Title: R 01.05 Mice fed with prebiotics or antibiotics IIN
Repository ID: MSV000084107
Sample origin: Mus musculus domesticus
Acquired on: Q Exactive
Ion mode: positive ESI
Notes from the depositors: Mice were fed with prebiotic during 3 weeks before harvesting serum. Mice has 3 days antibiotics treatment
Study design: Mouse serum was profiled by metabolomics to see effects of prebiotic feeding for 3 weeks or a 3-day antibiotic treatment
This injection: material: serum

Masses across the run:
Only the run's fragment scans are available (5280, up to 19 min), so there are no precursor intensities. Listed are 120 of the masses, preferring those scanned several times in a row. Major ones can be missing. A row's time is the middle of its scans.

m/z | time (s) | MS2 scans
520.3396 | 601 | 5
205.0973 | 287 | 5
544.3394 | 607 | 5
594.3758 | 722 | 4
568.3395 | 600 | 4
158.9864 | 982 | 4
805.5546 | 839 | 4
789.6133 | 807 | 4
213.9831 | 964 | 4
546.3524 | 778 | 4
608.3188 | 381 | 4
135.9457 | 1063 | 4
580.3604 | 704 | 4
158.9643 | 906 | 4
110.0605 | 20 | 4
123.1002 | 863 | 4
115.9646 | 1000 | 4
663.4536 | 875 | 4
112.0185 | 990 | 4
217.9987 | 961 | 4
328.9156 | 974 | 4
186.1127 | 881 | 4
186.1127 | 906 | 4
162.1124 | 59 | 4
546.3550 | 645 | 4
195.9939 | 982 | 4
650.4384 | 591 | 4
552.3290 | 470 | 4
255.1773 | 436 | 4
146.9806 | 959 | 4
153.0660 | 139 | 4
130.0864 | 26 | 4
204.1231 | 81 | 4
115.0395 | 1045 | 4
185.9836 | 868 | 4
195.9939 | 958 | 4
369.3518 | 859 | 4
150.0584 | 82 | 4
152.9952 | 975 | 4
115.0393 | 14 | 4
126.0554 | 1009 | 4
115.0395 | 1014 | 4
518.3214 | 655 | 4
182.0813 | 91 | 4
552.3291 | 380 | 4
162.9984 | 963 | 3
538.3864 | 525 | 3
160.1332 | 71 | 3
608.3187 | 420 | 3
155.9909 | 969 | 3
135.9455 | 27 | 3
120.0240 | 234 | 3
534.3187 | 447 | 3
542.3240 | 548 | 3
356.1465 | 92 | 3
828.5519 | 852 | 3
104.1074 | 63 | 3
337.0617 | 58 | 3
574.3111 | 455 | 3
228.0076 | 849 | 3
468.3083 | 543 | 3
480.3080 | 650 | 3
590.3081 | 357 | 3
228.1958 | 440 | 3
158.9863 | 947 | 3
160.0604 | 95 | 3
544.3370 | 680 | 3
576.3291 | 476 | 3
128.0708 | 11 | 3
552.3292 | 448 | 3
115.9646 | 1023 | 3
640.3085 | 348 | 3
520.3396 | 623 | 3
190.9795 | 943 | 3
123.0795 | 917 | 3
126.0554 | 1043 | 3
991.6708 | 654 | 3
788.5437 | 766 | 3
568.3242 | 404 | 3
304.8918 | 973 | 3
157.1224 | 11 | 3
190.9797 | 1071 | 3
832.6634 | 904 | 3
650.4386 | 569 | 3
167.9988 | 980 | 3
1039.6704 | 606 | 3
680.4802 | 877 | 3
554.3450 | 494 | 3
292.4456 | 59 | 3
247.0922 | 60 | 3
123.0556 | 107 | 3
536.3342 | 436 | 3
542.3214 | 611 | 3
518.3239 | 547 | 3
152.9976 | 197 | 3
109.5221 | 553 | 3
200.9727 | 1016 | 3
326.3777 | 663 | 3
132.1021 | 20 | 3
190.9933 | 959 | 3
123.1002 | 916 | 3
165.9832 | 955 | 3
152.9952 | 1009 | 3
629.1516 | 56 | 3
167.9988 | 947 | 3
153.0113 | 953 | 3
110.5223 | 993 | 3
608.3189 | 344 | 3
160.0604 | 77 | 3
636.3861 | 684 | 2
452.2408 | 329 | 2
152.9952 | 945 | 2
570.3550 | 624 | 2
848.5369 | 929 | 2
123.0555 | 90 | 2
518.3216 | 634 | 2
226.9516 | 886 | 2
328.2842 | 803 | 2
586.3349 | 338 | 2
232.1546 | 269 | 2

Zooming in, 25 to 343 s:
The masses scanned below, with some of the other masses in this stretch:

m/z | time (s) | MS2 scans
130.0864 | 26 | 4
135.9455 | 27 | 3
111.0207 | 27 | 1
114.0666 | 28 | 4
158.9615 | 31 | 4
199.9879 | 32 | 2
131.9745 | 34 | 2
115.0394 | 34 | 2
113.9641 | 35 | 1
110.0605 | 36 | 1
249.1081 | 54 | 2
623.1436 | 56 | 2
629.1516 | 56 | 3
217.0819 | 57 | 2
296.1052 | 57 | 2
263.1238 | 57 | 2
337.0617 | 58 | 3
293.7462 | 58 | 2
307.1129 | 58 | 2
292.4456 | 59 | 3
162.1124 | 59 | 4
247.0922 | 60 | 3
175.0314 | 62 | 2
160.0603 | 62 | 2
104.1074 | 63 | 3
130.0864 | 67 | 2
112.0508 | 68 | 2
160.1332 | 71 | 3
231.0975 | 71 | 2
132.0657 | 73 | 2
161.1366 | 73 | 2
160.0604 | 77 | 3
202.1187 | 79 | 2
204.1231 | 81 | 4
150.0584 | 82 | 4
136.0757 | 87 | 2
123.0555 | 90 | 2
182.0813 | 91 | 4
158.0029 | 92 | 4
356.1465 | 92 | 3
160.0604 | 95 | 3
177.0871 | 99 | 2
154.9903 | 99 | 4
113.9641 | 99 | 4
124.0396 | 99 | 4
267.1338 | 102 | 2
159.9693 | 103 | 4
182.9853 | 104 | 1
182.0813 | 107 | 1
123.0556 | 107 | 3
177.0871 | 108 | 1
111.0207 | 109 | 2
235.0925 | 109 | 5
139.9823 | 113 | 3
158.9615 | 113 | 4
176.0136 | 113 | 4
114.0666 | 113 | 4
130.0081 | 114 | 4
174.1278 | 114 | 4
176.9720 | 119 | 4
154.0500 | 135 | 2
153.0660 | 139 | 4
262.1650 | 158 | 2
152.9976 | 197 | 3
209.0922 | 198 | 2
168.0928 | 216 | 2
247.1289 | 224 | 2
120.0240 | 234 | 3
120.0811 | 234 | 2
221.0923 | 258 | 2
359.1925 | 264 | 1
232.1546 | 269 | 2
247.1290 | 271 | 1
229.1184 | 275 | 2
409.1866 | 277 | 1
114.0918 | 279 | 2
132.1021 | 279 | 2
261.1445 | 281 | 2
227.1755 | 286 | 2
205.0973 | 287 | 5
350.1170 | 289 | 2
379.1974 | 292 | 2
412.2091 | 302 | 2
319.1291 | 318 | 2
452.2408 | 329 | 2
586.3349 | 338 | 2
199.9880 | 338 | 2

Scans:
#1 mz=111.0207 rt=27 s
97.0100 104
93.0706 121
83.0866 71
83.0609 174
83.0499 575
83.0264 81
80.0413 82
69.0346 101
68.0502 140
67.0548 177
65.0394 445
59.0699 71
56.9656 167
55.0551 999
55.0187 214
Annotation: Fragments with one fitting formula: 55.0187 C3H3O+.

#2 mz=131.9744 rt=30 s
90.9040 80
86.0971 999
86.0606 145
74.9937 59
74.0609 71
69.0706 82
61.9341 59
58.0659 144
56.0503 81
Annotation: Unassigned.

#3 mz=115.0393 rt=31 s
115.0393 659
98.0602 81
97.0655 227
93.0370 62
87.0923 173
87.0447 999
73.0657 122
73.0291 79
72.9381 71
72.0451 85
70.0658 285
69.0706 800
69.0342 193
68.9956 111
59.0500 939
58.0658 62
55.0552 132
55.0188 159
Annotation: Mass differences fit CO to 87.0447, CH2O2 to 69.0342, C2H4O2 to 55.0188. Fragments with one fitting formula: 87.0447 C4H7O2+, 73.0291 C3H5O2+, 69.0342 C4H5O+, 59.0500 C3H7O+, 55.0552 C4H7+, 55.0188 C3H3O+.

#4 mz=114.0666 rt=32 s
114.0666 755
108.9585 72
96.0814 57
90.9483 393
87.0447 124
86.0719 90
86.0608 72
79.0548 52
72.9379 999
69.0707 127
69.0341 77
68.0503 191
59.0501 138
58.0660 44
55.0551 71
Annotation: Ion formula probably C4H8N3O+.

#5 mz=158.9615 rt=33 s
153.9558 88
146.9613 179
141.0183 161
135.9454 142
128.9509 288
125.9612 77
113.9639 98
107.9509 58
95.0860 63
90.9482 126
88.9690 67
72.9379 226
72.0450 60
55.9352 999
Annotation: Likely salt cluster ion.

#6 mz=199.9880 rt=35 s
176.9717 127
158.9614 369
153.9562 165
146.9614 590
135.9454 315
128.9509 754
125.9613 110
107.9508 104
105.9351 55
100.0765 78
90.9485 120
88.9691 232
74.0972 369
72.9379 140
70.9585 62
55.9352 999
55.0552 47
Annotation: Likely inorganic or metal-containing ion.

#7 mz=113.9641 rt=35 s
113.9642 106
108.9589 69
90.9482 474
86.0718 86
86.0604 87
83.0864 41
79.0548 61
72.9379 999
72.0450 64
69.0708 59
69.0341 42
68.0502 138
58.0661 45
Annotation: Reads as iron adduct ion (FeC2H4NO+).

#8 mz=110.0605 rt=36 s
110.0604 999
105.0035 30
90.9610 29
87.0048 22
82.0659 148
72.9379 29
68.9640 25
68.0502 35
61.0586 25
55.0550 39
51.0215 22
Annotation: Ion formula C6H8NO+; adduct and structure open. A better scan would help confirm this.
Peaks: m/z 55.0550 C4H7+ loss of C2HNO; m/z 68.0502 C4H6N+ loss of C2H2O; m/z 82.0659 C5H8N+ loss of CO; m/z 110.0604 C6H8NO+ (precursor)

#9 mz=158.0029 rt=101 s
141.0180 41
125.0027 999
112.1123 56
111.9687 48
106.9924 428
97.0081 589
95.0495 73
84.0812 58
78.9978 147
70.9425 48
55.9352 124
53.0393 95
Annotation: Fragments with one fitting formula: 53.0393 C4H5+.

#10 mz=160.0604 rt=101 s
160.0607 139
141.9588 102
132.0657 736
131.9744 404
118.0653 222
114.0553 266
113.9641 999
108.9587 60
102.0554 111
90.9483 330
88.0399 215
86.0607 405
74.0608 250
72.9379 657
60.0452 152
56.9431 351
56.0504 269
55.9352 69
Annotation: Ion formula probably C6H10NO4+. May be an in-source fragment. Some main peaks are unassigned, so the spectrum may be mixed.

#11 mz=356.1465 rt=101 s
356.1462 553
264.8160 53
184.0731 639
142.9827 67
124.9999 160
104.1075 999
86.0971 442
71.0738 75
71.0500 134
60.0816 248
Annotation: Tentatively the lipid LPC 5:1;O (C13H26NO8P, [M+H]+).
Peaks: m/z 60.0816 C3H10N+; m/z 71.0500 C4H7O+; m/z 86.0971 C5H12N+; m/z 104.1075 C5H14NO+; m/z 124.9999 C2H6O4P+; m/z 184.0731 C5H15NO4P+; m/z 356.1462 C13H27NO8P+ (precursor)

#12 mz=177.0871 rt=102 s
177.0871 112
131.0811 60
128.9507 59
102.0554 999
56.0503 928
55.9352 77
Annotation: Likely Ethylenediaminediacetic acid, O=C(O)CNCCNCC(=O)O (C6H12N2O4, [M+H]+). Class: Carboxylic acids and derivatives.
Peaks: m/z 56.0503 C3H6N+; m/z 102.0554 C4H8NO2+ from *CCNCC(=O)O; m/z 131.0811 C5H11N2O2+ loss of CH2O2; m/z 177.0871 C6H13N2O4+ (precursor)
Candidates for C6H12N2O4 [M+H]+, with the chance of each: Ethylenediaminediacetic acid, O=C(O)CNCCNCC(=O)O, p=0.71; 2-[2-aminoethyl(carboxymethyl)amino]acetic acid, NCCN(CC(=O)O)CC(=O)O, p=0.11; none of these, p=0.18

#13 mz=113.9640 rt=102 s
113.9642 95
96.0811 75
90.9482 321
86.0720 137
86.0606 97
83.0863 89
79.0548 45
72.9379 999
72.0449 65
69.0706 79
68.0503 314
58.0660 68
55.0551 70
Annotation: Reads as iron adduct ion (FeC2H4NO+).

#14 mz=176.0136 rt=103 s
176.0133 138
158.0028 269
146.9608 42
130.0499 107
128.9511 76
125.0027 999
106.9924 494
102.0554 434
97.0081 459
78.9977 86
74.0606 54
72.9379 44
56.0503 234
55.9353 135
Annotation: Mass differences fit H2O to 158.0028. Fragments with one fitting formula: 56.0503 C3H6N+.

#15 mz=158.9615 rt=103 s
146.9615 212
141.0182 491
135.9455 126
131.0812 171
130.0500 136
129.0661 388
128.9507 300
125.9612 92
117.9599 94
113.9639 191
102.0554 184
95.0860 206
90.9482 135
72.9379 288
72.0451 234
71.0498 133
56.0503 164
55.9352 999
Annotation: Likely salt cluster ion.

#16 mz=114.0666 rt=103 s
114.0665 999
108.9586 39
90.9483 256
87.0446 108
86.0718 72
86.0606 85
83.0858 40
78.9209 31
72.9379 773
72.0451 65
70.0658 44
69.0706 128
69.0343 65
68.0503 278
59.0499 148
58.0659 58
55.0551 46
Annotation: Ion formula probably C4H8N3O+.

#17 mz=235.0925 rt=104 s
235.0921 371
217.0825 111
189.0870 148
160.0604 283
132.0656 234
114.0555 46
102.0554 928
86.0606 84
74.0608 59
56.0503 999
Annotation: Likely Ethylenediaminetriacetic acid, O=C(O)CNCCN(CC(=O)O)CC(=O)O (C8H14N2O6, [M+H]+). Class: Carboxylic acids and derivatives.
Peaks: m/z 56.0503 C3H6N+; m/z 74.0608 C3H8NO+; m/z 86.0606 C4H8NO+; m/z 102.0554 C4H8NO2+ from *CCNCC(=O)O; m/z 114.0555 C5H8NO2+; m/z 132.0656 C5H10NO3+; m/z 160.0604 C6H10NO4+ from *CCN(CC(=O)O)CC(=O)O; m/z 189.0870 C7H13N2O4+ loss of CH2O2; m/z 217.0825 C8H13N2O5+ loss of H2O; m/z 235.0921 C8H15N2O6+ (precursor)
Candidates for C8H14N2O6 [M+H]+, with the chance of each: Ethylenediaminetriacetic acid, O=C(O)CNCCN(CC(=O)O)CC(=O)O, p=0.71; none of these, p=0.29

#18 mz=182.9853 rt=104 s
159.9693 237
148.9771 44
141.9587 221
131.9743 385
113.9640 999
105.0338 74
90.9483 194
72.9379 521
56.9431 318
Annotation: Likely inorganic or metal-containing ion.

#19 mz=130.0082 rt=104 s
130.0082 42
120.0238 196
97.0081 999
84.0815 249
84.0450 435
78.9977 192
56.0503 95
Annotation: Reads as aluminium adduct ion (AlC3H5NO3+).

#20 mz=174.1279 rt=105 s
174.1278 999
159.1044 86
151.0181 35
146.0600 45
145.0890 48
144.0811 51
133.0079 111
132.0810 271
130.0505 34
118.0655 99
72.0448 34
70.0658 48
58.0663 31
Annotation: Likely 2,2,4-Trimethyl-1,2-dihydroquinoline, CC1=CC(C)(C)Nc2ccccc21 (C12H15N, [M+H]+).
Peaks: m/z 58.0663 C3H8N+; m/z 70.0658 C4H8N+; m/z 118.0655 C8H8N+ loss of C4H8; m/z 132.0810 C9H10N+ loss of C3H6; m/z 144.0811 C10H10N+ loss of C2H6; m/z 145.0890 C10H11N+•; m/z 159.1044 C11H13N+•; m/z 174.1278 C12H16N+ (precursor)
Candidates for C12H15N [M+H]+, with the chance of each: 2,2,4-Trimethyl-1,2-dihydroquinoline, CC1=CC(C)(C)Nc2ccccc21, p=0.85; none of these, p=0.15

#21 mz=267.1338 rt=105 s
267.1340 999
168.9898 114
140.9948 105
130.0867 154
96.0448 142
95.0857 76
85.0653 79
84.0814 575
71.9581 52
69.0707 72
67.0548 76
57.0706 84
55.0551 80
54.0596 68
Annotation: Ion formula C13H19N2O4+; adduct and structure open. Class: Carboxylic acids and derivatives. A better scan would help confirm this.
Peaks: m/z 55.0551 C4H7+; m/z 57.0706 C4H9+; m/z 67.0548 C5H7+; m/z 69.0707 C5H9+; m/z 84.0814 C5H10N+; m/z 85.0653 C5H9O+; m/z 95.0857 C7H11+; m/z 96.0448 C5H6NO+; m/z 130.0867 C6H12NO2+; m/z 267.1340 C13H19N2O4+ (precursor)
Candidates for C13H18N2O4 [M+H]+, with the chance of each: CC(=O)NC(CCCCn1ccc(=O)cc1)C(=O)O (in silico), p=0.10; CC(=O)NC(CCCC[n+]1cccc(O)c1)C(=O)[O-] (in silico), p=0.03; none of these, p=0.87

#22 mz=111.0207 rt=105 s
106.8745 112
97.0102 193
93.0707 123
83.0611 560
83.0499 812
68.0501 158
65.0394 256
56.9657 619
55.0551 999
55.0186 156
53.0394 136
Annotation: Fragments with one fitting formula: 55.0186 C3H3O+.

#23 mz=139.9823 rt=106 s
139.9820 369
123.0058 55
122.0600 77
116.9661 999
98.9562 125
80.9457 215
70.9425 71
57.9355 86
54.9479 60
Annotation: Likely inorganic or metal-containing ion.

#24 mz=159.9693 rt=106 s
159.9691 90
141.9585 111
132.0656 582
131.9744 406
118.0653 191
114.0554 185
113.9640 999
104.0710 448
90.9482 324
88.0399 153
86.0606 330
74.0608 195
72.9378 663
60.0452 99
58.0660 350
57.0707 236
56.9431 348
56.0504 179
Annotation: Likely inorganic or metal-containing ion.

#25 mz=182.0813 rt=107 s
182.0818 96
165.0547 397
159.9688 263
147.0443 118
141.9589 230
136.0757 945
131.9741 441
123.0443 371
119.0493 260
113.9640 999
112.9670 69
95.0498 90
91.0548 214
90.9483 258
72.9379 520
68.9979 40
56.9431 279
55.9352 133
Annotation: Ion formula C9H12NO3+; adduct and structure open. Some main peaks are unassigned, so the spectrum may be mixed.

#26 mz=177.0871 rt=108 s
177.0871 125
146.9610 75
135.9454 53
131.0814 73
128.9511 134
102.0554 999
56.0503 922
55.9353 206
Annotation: [M+H]+ of C6H12N2O4; best candidate, uncertain: Ethylenediaminediacetic acid, O=C(O)CNCCNCC(=O)O. Class: Carboxylic acids and derivatives.
Peaks: m/z 56.0503 C3H6N+; m/z 102.0554 C4H8NO2+ loss of C2H5NO2; m/z 131.0814 C5H11N2O2+ loss of CH2O2; m/z 177.0871 C6H13N2O4+ (precursor)
Candidates for C6H12N2O4 [M+H]+, with the chance of each: Ethylenediaminediacetic acid, O=C(O)CNCCNCC(=O)O, p=0.70; 2-amino-4-(2-aminoacetyl)oxybutanoic acid, NCC(=O)OCCC(N)C(=O)O, p=0.05; none of these, p=0.25

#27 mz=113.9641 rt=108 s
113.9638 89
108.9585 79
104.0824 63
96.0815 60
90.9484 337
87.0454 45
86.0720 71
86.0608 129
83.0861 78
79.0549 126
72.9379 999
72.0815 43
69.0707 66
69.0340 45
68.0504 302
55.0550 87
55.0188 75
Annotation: Reads as iron adduct ion (FeC2H4NO+).

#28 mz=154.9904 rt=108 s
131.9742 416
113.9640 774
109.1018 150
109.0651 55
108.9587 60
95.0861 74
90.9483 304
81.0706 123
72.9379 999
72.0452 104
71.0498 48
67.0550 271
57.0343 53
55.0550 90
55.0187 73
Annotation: Reads as iron adduct ion (FeC4H7N2O+).

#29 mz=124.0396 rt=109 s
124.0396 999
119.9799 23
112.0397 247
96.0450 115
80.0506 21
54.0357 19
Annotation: C6H6NO2+; most likely C6H5NO2 as [M+H]+. No structure assigned. Class: Pyridines and derivatives.
Peaks: m/z 80.0506 C5H6N+ loss of CO2; m/z 96.0450 C5H6NO+ loss of CO; m/z 124.0396 C6H6NO2+ (precursor)
Candidates for C6H5NO2 [M+H]+, with the chance of each: nicotinic acid, O=C(O)c1cccnc1, p=0.27; Picolinic acid, O=C(O)c1ccccn1, p=0.03; none of these, p=0.70

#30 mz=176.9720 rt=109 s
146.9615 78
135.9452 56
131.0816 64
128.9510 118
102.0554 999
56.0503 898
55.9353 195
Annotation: Reads as iron adduct ion (FeC3H7NO4+). A better scan would help confirm this.

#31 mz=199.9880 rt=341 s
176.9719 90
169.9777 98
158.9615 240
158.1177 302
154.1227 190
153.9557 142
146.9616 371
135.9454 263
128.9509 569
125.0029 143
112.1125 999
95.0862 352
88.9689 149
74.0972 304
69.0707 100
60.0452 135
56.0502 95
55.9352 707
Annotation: Reads as iron adduct ion (FeC5H8N2O3+).

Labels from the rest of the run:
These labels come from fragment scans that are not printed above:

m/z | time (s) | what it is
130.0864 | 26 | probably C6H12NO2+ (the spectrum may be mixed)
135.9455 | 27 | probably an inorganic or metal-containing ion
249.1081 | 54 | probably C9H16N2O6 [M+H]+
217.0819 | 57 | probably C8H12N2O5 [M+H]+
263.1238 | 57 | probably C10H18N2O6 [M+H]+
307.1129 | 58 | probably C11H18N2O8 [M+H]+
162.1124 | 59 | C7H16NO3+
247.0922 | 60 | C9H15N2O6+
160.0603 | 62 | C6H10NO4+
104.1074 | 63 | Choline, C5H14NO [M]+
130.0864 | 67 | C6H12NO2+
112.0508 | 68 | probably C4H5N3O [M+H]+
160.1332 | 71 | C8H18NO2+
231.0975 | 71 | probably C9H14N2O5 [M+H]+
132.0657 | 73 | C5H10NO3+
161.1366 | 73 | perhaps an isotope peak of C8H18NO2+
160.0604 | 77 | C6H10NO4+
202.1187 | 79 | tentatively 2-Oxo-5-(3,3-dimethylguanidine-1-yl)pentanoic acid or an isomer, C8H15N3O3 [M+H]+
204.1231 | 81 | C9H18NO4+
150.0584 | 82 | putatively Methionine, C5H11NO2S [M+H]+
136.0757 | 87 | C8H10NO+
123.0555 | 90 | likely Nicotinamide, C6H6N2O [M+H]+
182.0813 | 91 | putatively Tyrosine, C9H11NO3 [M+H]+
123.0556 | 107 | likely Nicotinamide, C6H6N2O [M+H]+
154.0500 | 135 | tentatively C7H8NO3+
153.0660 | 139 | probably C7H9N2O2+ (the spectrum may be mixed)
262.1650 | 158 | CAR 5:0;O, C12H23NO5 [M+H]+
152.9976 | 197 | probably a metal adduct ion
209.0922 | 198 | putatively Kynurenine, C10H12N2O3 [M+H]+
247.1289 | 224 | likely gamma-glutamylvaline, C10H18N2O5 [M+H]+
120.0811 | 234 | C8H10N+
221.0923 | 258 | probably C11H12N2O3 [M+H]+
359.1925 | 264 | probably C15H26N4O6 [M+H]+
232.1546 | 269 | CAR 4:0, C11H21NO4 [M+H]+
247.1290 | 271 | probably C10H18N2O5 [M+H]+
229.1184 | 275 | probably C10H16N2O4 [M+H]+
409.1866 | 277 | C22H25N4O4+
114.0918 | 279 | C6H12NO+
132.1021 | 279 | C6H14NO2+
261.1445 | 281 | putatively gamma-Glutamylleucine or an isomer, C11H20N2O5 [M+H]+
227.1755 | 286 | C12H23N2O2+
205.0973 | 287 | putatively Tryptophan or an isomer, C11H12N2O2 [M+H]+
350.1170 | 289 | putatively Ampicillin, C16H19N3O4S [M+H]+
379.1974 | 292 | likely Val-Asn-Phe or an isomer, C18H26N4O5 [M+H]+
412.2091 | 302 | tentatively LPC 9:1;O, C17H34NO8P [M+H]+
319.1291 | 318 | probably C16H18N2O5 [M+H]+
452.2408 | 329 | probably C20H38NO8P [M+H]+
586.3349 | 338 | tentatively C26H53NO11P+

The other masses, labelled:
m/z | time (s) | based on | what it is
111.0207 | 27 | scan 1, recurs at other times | no label (perhaps background, or a peak's tail)
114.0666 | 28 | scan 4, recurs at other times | tentatively C4H8N3O+ (perhaps background, or a peak's tail)
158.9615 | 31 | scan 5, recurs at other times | probably a salt cluster ion (perhaps background, or a peak's tail)
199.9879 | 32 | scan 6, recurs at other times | probably an inorganic or metal-containing ion (perhaps background, or a peak's tail)
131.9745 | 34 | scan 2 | no label
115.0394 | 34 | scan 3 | no label
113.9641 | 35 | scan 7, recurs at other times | probably an iron adduct ion (perhaps background, or a peak's tail)
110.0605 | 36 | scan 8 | probably C6H8NO+
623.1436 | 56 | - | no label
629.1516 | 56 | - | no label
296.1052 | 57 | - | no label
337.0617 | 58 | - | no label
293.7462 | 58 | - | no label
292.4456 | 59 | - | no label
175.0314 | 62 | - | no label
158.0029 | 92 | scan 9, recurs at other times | no label (perhaps background, or a peak's tail)
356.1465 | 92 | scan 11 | tentatively LPC 5:1;O, C13H26NO8P [M+H]+
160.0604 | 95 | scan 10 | tentatively C6H10NO4+ (the spectrum may be mixed)
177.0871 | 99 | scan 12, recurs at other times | likely Ethylenediaminediacetic acid, C6H12N2O4 [M+H]+ (perhaps background, or a peak's tail)
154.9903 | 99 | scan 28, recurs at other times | probably an iron adduct ion (perhaps background, or a peak's tail)
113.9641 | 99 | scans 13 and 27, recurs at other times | probably an iron adduct ion (perhaps background, or a peak's tail)
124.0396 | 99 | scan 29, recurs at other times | probably C6H5NO2 [M+H]+ (perhaps background, or a peak's tail)
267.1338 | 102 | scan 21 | probably C13H19N2O4+
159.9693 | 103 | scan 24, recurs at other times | probably an inorganic or metal-containing ion (perhaps background, or a peak's tail)
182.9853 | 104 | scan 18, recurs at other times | probably an inorganic or metal-containing ion (perhaps background, or a peak's tail)
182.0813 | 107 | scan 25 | probably C9H12NO3+ (the spectrum may be mixed)
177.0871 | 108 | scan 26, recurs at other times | tentatively Ethylenediaminediacetic acid, C6H12N2O4 [M+H]+ (perhaps background, or a peak's tail)
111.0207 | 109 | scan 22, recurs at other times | no label (perhaps background, or a peak's tail)
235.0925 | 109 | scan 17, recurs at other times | likely Ethylenediaminetriacetic acid, C8H14N2O6 [M+H]+ (perhaps background, or a peak's tail)
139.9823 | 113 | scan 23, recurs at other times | probably an inorganic or metal-containing ion (perhaps background, or a peak's tail)
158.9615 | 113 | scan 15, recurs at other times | probably a salt cluster ion (perhaps background, or a peak's tail)
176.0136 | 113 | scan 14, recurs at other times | no label (perhaps background, or a peak's tail)
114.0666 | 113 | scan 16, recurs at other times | tentatively C4H8N3O+ (perhaps background, or a peak's tail)
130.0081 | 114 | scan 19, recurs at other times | probably an aluminium adduct ion (perhaps background, or a peak's tail)
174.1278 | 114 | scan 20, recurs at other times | likely 2,2,4-Trimethyl-1,2-dihydroquinoline, C12H15N [M+H]+, usually a lab contaminant (perhaps background, or a peak's tail)
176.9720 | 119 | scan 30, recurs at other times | probably an iron adduct ion (perhaps background, or a peak's tail)
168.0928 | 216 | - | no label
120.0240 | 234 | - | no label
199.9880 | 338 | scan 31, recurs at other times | probably an iron adduct ion (perhaps background, or a peak's tail)